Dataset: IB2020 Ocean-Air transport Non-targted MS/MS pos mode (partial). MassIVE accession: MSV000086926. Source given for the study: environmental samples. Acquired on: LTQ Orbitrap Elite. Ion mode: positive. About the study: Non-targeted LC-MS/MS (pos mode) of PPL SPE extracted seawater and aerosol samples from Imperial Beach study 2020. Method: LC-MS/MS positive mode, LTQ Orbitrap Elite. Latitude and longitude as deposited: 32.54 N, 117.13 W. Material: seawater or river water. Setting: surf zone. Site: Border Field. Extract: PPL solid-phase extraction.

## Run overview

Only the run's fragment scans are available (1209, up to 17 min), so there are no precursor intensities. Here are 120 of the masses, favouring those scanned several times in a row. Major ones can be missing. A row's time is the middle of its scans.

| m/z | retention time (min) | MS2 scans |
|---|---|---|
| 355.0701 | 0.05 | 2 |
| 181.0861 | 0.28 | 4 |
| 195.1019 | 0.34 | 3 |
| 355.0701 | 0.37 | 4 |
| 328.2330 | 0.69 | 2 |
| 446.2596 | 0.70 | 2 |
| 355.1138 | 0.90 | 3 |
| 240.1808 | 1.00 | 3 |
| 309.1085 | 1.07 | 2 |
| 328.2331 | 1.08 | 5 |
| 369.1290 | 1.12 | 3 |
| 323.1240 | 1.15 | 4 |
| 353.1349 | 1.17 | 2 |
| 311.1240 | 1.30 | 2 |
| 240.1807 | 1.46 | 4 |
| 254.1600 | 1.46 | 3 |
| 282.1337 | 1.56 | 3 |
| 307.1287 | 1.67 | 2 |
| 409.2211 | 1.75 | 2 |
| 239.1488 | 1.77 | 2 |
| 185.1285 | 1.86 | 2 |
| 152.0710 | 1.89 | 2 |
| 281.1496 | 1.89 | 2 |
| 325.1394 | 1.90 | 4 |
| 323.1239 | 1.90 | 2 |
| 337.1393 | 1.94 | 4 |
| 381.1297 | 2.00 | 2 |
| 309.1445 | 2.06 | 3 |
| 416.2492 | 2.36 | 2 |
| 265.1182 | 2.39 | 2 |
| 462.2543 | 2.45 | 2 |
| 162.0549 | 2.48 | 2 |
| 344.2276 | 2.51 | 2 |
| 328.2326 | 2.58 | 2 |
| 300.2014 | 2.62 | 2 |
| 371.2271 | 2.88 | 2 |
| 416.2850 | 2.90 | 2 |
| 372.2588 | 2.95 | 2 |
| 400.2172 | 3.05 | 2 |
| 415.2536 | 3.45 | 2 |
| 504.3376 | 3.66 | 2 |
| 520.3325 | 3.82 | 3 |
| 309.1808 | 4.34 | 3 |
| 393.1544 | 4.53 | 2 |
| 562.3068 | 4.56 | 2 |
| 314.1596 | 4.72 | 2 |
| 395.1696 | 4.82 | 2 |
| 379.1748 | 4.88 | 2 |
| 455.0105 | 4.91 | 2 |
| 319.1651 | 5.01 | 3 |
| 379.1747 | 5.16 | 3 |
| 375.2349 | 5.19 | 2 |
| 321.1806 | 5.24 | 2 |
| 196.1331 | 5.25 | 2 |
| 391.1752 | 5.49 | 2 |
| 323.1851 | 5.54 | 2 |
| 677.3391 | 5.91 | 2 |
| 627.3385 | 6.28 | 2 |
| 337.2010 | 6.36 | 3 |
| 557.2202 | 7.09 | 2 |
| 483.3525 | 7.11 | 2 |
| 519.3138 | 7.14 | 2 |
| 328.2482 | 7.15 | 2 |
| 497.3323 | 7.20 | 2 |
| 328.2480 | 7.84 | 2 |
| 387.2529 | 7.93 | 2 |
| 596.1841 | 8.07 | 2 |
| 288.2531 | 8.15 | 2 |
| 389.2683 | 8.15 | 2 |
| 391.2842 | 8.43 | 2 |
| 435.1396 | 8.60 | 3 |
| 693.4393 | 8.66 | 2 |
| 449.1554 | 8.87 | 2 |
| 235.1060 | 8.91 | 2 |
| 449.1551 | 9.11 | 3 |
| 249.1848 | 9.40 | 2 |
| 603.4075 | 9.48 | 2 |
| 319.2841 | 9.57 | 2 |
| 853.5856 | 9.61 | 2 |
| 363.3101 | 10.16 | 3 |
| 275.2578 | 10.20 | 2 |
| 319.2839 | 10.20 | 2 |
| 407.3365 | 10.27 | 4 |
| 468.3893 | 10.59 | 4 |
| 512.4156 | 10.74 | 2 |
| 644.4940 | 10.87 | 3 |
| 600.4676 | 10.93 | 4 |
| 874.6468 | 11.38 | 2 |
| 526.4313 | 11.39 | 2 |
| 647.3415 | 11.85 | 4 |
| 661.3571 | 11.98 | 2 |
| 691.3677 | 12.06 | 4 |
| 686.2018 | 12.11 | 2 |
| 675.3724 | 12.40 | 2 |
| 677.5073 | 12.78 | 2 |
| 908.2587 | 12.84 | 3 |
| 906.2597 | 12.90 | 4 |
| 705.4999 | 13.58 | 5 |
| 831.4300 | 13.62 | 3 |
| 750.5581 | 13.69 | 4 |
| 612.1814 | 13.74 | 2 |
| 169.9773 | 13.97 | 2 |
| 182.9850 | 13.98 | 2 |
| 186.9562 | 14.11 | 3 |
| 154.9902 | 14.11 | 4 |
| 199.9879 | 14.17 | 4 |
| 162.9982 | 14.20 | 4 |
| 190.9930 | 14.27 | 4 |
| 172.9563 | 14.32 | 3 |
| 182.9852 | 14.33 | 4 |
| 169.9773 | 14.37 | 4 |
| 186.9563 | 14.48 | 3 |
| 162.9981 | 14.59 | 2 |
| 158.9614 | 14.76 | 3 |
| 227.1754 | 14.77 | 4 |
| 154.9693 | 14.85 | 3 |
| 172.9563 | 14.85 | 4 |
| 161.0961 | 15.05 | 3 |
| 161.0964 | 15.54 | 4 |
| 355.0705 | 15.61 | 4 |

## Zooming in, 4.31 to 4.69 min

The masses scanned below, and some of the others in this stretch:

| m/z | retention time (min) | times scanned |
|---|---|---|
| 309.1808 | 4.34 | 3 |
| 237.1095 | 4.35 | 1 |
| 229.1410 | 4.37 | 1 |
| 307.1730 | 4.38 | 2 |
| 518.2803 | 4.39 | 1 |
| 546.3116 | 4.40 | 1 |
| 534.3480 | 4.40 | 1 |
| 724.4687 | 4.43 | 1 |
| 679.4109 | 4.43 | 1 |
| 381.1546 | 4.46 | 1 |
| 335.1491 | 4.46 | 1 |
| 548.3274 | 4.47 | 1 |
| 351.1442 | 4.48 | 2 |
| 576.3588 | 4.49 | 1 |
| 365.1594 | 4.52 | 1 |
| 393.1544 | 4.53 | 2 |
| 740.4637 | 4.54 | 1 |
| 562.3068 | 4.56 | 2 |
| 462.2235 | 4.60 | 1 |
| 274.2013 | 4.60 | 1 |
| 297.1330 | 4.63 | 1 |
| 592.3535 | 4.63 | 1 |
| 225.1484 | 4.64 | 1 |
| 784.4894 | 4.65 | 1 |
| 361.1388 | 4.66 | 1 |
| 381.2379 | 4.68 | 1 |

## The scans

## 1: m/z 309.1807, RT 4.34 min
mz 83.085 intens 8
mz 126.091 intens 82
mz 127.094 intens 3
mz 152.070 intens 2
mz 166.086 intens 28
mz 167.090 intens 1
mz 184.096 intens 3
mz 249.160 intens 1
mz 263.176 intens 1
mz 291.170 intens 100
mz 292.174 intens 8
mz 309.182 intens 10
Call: Ion formula C16H25N2O4+; adduct and structure open. This scan alone may not settle the call.
Fragment ions: 309.182 C16H25N2O4+ precursor; 291.170 C16H23N2O3+ (H2O lost); 166.086 C9H12NO2+ (C7H13NO2 lost); 126.091 C7H12NO+ (C9H13NO3 lost); 83.085 C6H11+

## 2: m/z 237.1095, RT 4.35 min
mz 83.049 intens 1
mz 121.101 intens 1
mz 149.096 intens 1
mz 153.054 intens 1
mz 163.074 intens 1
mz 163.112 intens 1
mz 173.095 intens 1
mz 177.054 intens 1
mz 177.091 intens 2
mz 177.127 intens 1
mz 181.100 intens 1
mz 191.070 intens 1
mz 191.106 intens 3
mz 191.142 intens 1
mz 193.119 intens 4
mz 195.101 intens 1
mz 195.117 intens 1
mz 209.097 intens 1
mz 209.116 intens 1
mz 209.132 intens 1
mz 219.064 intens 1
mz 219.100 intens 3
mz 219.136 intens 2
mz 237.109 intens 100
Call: Best ion formula, uncertain: C11H18NaO4+.

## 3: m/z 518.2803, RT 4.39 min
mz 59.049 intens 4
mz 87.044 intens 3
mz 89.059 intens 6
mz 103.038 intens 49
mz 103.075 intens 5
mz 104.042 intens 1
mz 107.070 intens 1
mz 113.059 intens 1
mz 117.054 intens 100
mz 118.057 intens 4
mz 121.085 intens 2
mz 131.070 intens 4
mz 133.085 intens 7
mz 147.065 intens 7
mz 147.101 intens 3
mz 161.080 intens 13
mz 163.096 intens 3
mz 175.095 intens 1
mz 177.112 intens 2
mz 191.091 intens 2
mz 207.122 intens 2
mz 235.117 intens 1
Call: Tentatively COC(=O)COCCOCCOCCOCCOCCOCCOCCOCCOCC(=O)O (C21H40O13, [M+NH4]+). Likely class: Carboxylic acids and derivatives.
Fragment ions: 161.080 C7H13O4+; 147.065 C6H11O4+; 133.085 C6H13O3+; 117.054 C5H9O3+; 103.075 C5H11O2+; 103.038 C4H7O3+; 89.059 C4H9O2+; 59.049 C3H7O+
Chance of each structure for C21H40O13 [M+NH4]+: COC(=O)COCCOCCOCCOCCOCCOCCOCCOCCOCC(=O)O, p=0.67; none of these, p=0.33

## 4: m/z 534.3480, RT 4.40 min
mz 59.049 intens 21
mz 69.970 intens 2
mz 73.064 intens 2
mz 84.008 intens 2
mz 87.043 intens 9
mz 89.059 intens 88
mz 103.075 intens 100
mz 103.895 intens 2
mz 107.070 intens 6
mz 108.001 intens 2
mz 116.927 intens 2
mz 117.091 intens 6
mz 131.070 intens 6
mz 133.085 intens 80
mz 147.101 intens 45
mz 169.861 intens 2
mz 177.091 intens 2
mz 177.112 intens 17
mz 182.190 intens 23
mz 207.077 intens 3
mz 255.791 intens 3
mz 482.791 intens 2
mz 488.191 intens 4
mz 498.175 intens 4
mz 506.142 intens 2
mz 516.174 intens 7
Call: Ion formula C23H52NO12+; adduct and structure open. Likely class: Organooxygen compounds.
Fragment ions: 182.190 C12H24N+; 177.112 C8H17O4+; 147.101 C7H15O3+; 133.085 C6H13O3+; 131.070 C6H11O3+; 117.091 C6H13O2+; 107.070 C4H11O3+; 103.075 C5H11O2+; 89.059 C4H9O2+; 87.043 C4H7O2+; 59.049 C3H7O+

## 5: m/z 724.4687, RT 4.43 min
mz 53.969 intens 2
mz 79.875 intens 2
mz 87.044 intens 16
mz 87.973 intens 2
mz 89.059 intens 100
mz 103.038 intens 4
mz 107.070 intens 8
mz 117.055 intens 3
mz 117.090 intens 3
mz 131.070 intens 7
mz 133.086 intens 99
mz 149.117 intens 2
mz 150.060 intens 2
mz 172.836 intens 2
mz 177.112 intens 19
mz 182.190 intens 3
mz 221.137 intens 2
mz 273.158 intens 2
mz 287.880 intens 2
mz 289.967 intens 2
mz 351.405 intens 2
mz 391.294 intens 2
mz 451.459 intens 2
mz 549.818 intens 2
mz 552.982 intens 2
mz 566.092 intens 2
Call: Best ion formula, uncertain: C32H70NO16+.
Fragment ions: 177.112 C8H17O4+; 133.086 C6H13O3+; 131.070 C6H11O3+; 107.070 C4H11O3+; 89.059 C4H9O2+; 87.044 C4H7O2+
Chance of each structure for C32H66O16 [M+NH4]+: OCCOCCOCCOCCOCCOCCOCCOCCCCOCCOCCOCCOCCOCCOCCOCCO (in silico), p=0.11; CCOCCOCCOCCOCCOCCOCCOCCOCCOCCOCCOCCOCCOCCOCCOCCO, p=0.04; none of these, p=0.85

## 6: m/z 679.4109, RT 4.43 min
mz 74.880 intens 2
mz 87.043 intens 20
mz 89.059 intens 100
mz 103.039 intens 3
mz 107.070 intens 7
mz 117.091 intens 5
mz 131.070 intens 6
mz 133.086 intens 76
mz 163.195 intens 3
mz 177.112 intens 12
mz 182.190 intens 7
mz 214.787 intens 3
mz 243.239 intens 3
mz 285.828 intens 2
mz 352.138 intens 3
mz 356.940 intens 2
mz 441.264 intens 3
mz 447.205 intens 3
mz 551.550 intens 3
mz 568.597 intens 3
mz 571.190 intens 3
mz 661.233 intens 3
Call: [M+H]+ of C30H62O16, probably HO-PEG15-OH, OCCOCCOCCOCCOCCOCCOCCOCCOCCOCCOCCOCCOCCOCCOCCO. Likely class: Organooxygen compounds.
Fragment ions: 177.112 C8H17O4+ from *CCOCCOCCOCCO; 133.086 C6H13O3+ from *CCOCCOCCO; 131.070 C6H11O3+; 117.091 C6H13O2+; 107.070 C4H11O3+ from *OCCOCCO; 89.059 C4H9O2+ from *CCOCCO; 87.043 C4H7O2+
Chance of each structure for C30H62O16 [M+H]+: HO-PEG15-OH, OCCOCCOCCOCCOCCOCCOCCOCCOCCOCCOCCOCCOCCOCCOCCO, p=0.85; none of these, p=0.15

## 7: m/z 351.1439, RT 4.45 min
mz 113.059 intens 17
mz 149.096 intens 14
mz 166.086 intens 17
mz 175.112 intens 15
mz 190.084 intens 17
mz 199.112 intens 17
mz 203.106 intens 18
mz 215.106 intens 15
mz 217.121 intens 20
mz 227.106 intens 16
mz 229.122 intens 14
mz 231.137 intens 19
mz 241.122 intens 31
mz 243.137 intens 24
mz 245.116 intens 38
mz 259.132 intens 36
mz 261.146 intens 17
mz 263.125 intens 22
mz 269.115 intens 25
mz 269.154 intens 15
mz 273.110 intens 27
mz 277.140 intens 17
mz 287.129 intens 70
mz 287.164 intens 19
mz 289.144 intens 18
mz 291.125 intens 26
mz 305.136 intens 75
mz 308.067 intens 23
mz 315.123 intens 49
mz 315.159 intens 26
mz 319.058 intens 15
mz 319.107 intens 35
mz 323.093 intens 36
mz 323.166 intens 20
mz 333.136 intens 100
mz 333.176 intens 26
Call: Neutral losses: CH2O2 to 305.136, C6H8O6 to 175.112. Low-mass fragments fit 166.086 C9H12NO2+, 113.059 C6H9O2+.

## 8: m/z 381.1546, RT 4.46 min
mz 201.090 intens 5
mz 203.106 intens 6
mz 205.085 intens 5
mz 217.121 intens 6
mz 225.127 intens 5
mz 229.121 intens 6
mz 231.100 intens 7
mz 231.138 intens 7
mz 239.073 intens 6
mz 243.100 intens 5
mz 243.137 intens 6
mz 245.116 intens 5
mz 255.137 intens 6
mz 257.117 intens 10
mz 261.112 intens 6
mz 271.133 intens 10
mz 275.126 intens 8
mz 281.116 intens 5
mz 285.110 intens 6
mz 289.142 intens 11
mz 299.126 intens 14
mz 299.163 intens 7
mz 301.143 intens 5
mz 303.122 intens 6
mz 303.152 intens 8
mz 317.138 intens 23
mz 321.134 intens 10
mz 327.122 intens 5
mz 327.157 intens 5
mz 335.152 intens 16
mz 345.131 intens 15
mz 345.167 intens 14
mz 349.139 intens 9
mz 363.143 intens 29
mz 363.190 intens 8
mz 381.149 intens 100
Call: Neutral losses: H2O to 363.143, 3 H2O to 327.122, CH2O2 + H2O to 317.138, C6H12O6 to 201.090.

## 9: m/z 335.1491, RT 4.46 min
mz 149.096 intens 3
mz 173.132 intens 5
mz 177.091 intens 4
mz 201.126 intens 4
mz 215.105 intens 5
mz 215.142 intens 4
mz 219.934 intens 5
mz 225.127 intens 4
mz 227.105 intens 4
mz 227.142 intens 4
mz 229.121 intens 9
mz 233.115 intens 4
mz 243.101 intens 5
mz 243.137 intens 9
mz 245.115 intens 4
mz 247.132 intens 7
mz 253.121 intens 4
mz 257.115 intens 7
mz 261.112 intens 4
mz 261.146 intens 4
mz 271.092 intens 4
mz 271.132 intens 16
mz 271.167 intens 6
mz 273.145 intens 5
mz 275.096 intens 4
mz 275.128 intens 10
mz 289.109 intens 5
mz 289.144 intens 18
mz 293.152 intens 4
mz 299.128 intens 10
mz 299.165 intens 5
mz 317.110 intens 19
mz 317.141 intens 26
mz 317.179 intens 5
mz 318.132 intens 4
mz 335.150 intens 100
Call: Likely formula C18H22O6 ([M+H]+, ion C18H23O6+).

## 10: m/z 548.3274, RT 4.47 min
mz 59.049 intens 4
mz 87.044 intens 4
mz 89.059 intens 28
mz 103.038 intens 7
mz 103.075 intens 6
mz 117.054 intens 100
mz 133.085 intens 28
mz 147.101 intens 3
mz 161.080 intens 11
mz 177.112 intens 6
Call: [M+NH4]+ of C23H46O13, probably COC(=O)COCCOCCOCCOCCOCCOCCOCCOCCOCCOCCO.
Fragment ions: 177.112 C8H17O4+ from *CCOCCOCCOCCO; 161.080 C7H13O4+; 133.085 C6H13O3+ from *CCOCCOCCO; 117.054 C5H9O3+; 103.075 C5H11O2+; 103.038 C4H7O3+; 89.059 C4H9O2+ from *CCOCCO; 59.049 C3H7O+
Chance of each structure for C23H46O13 [M+NH4]+: COC(=O)COCCOCCOCCOCCOCCOCCOCCOCCOCCOCCO, p=0.73; O=C(O)CCOCCOCCOCCOCCOCCOCCOCCOCCOCCOCCO, p=0.04; none of these, p=0.23

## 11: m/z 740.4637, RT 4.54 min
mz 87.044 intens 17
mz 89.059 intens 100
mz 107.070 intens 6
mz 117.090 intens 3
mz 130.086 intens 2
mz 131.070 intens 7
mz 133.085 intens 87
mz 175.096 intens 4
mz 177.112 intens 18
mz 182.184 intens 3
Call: [M+NH4]+ of C32H66O17, probably HO-PEG16-OH, OCCOCCOCCOCCOCCOCCOCCOCCOCCOCCOCCOCCOCCOCCOCCOCCO.
Fragment ions: 177.112 C8H17O4+ from *CCOCCOCCOCCO; 133.085 C6H13O3+ from *CCOCCOCCO; 131.070 C6H11O3+; 107.070 C4H11O3+ from *OCCOCCO; 89.059 C4H9O2+ from *CCOCCO; 87.044 C4H7O2+
Chance of each structure for C32H66O17 [M+NH4]+: HO-PEG16-OH, OCCOCCOCCOCCOCCOCCOCCOCCOCCOCCOCCOCCOCCOCCOCCOCCO, p=0.84; none of these, p=0.16

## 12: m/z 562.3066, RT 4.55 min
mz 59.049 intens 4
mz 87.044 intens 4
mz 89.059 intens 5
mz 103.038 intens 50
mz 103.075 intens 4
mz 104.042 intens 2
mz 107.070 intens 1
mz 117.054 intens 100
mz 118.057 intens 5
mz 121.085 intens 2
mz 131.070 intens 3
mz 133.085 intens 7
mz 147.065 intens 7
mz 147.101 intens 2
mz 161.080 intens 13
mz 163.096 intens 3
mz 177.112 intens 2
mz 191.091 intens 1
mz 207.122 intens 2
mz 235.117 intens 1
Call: Tentatively COC(=O)COCCOCCOCCOCCOCCOCCOCCOCCOCCOCC(=O)O (C23H44O14, [M+NH4]+).
Fragment ions: 161.080 C7H13O4+; 147.065 C6H11O4+; 133.085 C6H13O3+; 117.054 C5H9O3+; 103.075 C5H11O2+; 103.038 C4H7O3+; 89.059 C4H9O2+; 87.044 C4H7O2+; 59.049 C3H7O+
Chance of each structure for C23H44O14 [M+NH4]+: COC(=O)COCCOCCOCCOCCOCCOCCOCCOCCOCCOCC(=O)O, p=0.63; none of these, p=0.37

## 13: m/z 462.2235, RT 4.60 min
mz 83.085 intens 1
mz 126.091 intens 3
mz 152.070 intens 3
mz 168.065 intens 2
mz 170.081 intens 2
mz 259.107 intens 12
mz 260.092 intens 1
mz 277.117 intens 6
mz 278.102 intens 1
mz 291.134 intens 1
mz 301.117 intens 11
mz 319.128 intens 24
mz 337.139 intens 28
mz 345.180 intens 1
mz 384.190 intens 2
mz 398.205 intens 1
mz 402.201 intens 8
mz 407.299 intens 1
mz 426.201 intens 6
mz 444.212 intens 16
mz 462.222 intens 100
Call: Best ion formula, uncertain: C23H32N3O7+.
Fragment ions: 462.222 C23H32N3O7+ precursor; 444.212 C23H30N3O6+ (H2O lost); 426.201 C23H28N3O5+ (2 H2O lost); 402.201 C21H28N3O5+ (C2H4O2 lost); 384.190 C21H26N3O4+ (C2H6O3 lost); 337.139 C16H21N2O6+ (C7H11NO lost); 319.128 C16H19N2O5+ (C7H13NO2 lost); 301.117 C16H17N2O4+ (C7H15NO3 lost); 278.102 C14H16NO5+ (C9H16N2O2 lost); 277.117 C14H17N2O4+ (C9H15NO3 lost); 260.092 C14H14NO4+; 259.107 C14H15N2O3+; 170.081 C8H12NO3+; 168.065 C8H10NO3+; 152.070 C8H10NO2+; 126.091 C7H12NO+

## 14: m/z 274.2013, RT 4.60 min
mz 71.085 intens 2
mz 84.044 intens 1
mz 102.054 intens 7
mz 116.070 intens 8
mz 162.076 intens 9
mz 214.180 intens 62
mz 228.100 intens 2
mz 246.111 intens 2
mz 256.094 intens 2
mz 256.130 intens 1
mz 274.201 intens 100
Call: Ion formula C14H28NO4+; adduct and structure open.
Fragment ions: 274.201 C14H28NO4+ precursor; 214.180 C12H24NO2+ (C2H4O2 lost); 162.076 C6H12NO4+ (C8H16 lost); 116.070 C5H10NO2+ (C9H18O2 lost); 102.054 C4H8NO2+ (C10H20O2 lost)

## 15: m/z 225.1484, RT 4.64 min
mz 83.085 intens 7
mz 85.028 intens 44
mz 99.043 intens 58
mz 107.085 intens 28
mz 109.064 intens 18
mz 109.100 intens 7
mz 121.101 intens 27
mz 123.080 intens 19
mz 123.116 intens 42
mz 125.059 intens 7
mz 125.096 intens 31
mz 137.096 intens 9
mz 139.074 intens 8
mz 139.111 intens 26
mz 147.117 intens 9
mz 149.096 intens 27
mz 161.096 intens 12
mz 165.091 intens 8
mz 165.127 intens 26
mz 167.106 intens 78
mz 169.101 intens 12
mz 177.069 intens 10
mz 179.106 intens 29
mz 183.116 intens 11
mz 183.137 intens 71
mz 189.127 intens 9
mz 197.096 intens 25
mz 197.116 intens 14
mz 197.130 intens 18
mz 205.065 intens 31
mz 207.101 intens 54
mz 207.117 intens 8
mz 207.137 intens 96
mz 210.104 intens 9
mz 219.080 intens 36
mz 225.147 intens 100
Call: Ion formula C13H21O3+; adduct and structure open.
Fragment ions: 225.147 C13H21O3+ precursor; 207.137 C13H19O2+ (H2O lost); 197.116 C11H17O3+ (C2H4 lost); 189.127 C13H17O+ (2 H2O lost); 183.137 C11H19O2+ (C2H2O lost); 179.106 C11H15O2+ (C2H6O lost); 167.106 C10H15O2+ (C3H6O lost); 165.127 C11H17O+ (C2H4O2 lost); 165.091 C10H13O2+ (C3H8O lost); 161.096 C11H13O+; 149.096 C10H13O+ (C3H8O2 lost); 147.117 C11H15+ (C2H6O3 lost); 139.111 C9H15O+ (C4H6O2 lost); 139.074 C8H11O2+ (C5H10O lost); 137.096 C9H13O+ (C4H8O2 lost); 125.096 C8H13O+ (C5H8O2 lost); 125.059 C7H9O2+ (C6H12O lost); 123.116 C9H15+ (C4H6O3 lost); 123.080 C8H11O+ (C5H10O2 lost); 121.101 C9H13+ (C4H8O3 lost); 109.100 C8H13+ (C5H8O3 lost); 109.064 C7H9O+ (C6H12O2 lost); 107.085 C8H11+ (C5H10O3 lost); 99.043 C5H7O2+ (C8H14O lost); 85.028 C4H5O2+ (C9H16O lost); 83.085 C6H11+ (C7H10O3 lost)

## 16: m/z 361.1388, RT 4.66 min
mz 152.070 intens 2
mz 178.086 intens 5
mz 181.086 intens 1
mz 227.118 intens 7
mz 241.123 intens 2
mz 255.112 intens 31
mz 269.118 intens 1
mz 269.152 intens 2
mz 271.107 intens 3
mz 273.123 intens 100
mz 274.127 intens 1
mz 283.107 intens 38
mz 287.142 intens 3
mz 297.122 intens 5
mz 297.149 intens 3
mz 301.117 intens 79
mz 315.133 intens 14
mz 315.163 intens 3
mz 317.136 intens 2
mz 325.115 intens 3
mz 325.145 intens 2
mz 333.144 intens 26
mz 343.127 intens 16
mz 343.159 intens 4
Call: Likely formula C18H20N2O6 ([M+H]+, ion C18H21N2O6+).
Fragment ions: 343.127 C18H19N2O5+ (H2O lost); 333.144 C17H21N2O5+ (CO lost); 315.133 C17H19N2O4+ (CH2O2 lost); 301.117 C16H17N2O4+ (C2H4O2 lost); 297.122 C17H17N2O3+ (CH2O2 + H2O lost); 283.107 C16H15N2O3+ (C2H6O3 lost); 273.123 C15H17N2O3+ (C3H4O3 lost); 255.112 C15H15N2O2+ (C3H6O4 lost); 227.118 C14H15N2O+ (C4H6O5 lost); 178.086 C10H12NO2+ (C8H9NO4 lost)
Chance of each structure for C18H20N2O6 [M+H]+: CC1=C(CCC(=O)O)C(=Cc2[nH]c(C=O)c(C)c2CCC(=O)O)NC1=O (in silico), p=0.09; Cc1c(-c2[nH]c(C=O)c(CCC(=O)O)c2C)[nH]c(C=O)c1CCC(=O)O (in silico), p=0.03; Cc1c(C=O)[nH]c(-c2[nH]c(C=O)c(C)c2CCC(=O)O)c1CCC(=O)O (in silico), p=0.03; none of these, p=0.85

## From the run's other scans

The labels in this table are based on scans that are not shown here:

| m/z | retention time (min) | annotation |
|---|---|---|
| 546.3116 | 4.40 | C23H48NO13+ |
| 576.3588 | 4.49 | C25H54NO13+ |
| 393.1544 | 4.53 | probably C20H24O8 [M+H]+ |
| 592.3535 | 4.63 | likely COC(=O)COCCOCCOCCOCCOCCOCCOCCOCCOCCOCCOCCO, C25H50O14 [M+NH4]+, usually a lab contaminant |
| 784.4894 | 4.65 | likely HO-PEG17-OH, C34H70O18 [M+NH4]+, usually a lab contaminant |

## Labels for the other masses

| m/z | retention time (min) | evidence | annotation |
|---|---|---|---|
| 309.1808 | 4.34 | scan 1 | probably C16H25N2O4+ |
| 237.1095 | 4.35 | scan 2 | tentatively C11H18NaO4+ |
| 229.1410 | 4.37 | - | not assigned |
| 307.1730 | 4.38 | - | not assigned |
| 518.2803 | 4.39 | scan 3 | tentatively COC(=O)COCCOCCOCCOCCOCCOCCOCCOCCOCC(=O)O, C21H40O13 [M+NH4]+, usually a lab contaminant |
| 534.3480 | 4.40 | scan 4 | C23H52NO12+ |
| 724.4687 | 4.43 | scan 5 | tentatively C32H70NO16+ |
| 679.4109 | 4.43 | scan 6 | likely HO-PEG15-OH, C30H62O16 [M+H]+, usually a lab contaminant |
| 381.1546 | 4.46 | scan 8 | not assigned |
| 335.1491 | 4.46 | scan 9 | probably C18H22O6 [M+H]+ |
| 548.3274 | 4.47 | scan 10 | likely COC(=O)COCCOCCOCCOCCOCCOCCOCCOCCOCCOCCO, C23H46O13 [M+NH4]+, usually a lab contaminant |
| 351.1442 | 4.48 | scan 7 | not assigned |
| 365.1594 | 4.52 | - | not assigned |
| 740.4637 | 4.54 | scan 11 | likely HO-PEG16-OH, C32H66O17 [M+NH4]+, usually a lab contaminant |
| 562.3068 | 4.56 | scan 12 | tentatively COC(=O)COCCOCCOCCOCCOCCOCCOCCOCCOCCOCC(=O)O, C23H44O14 [M+NH4]+, usually a lab contaminant |
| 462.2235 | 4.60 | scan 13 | tentatively C23H32N3O7+ |
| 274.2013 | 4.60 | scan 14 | C14H28NO4+ |
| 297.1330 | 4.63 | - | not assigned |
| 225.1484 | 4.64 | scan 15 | C13H21O3+ |
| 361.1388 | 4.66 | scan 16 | probably C18H20N2O6 [M+H]+ |
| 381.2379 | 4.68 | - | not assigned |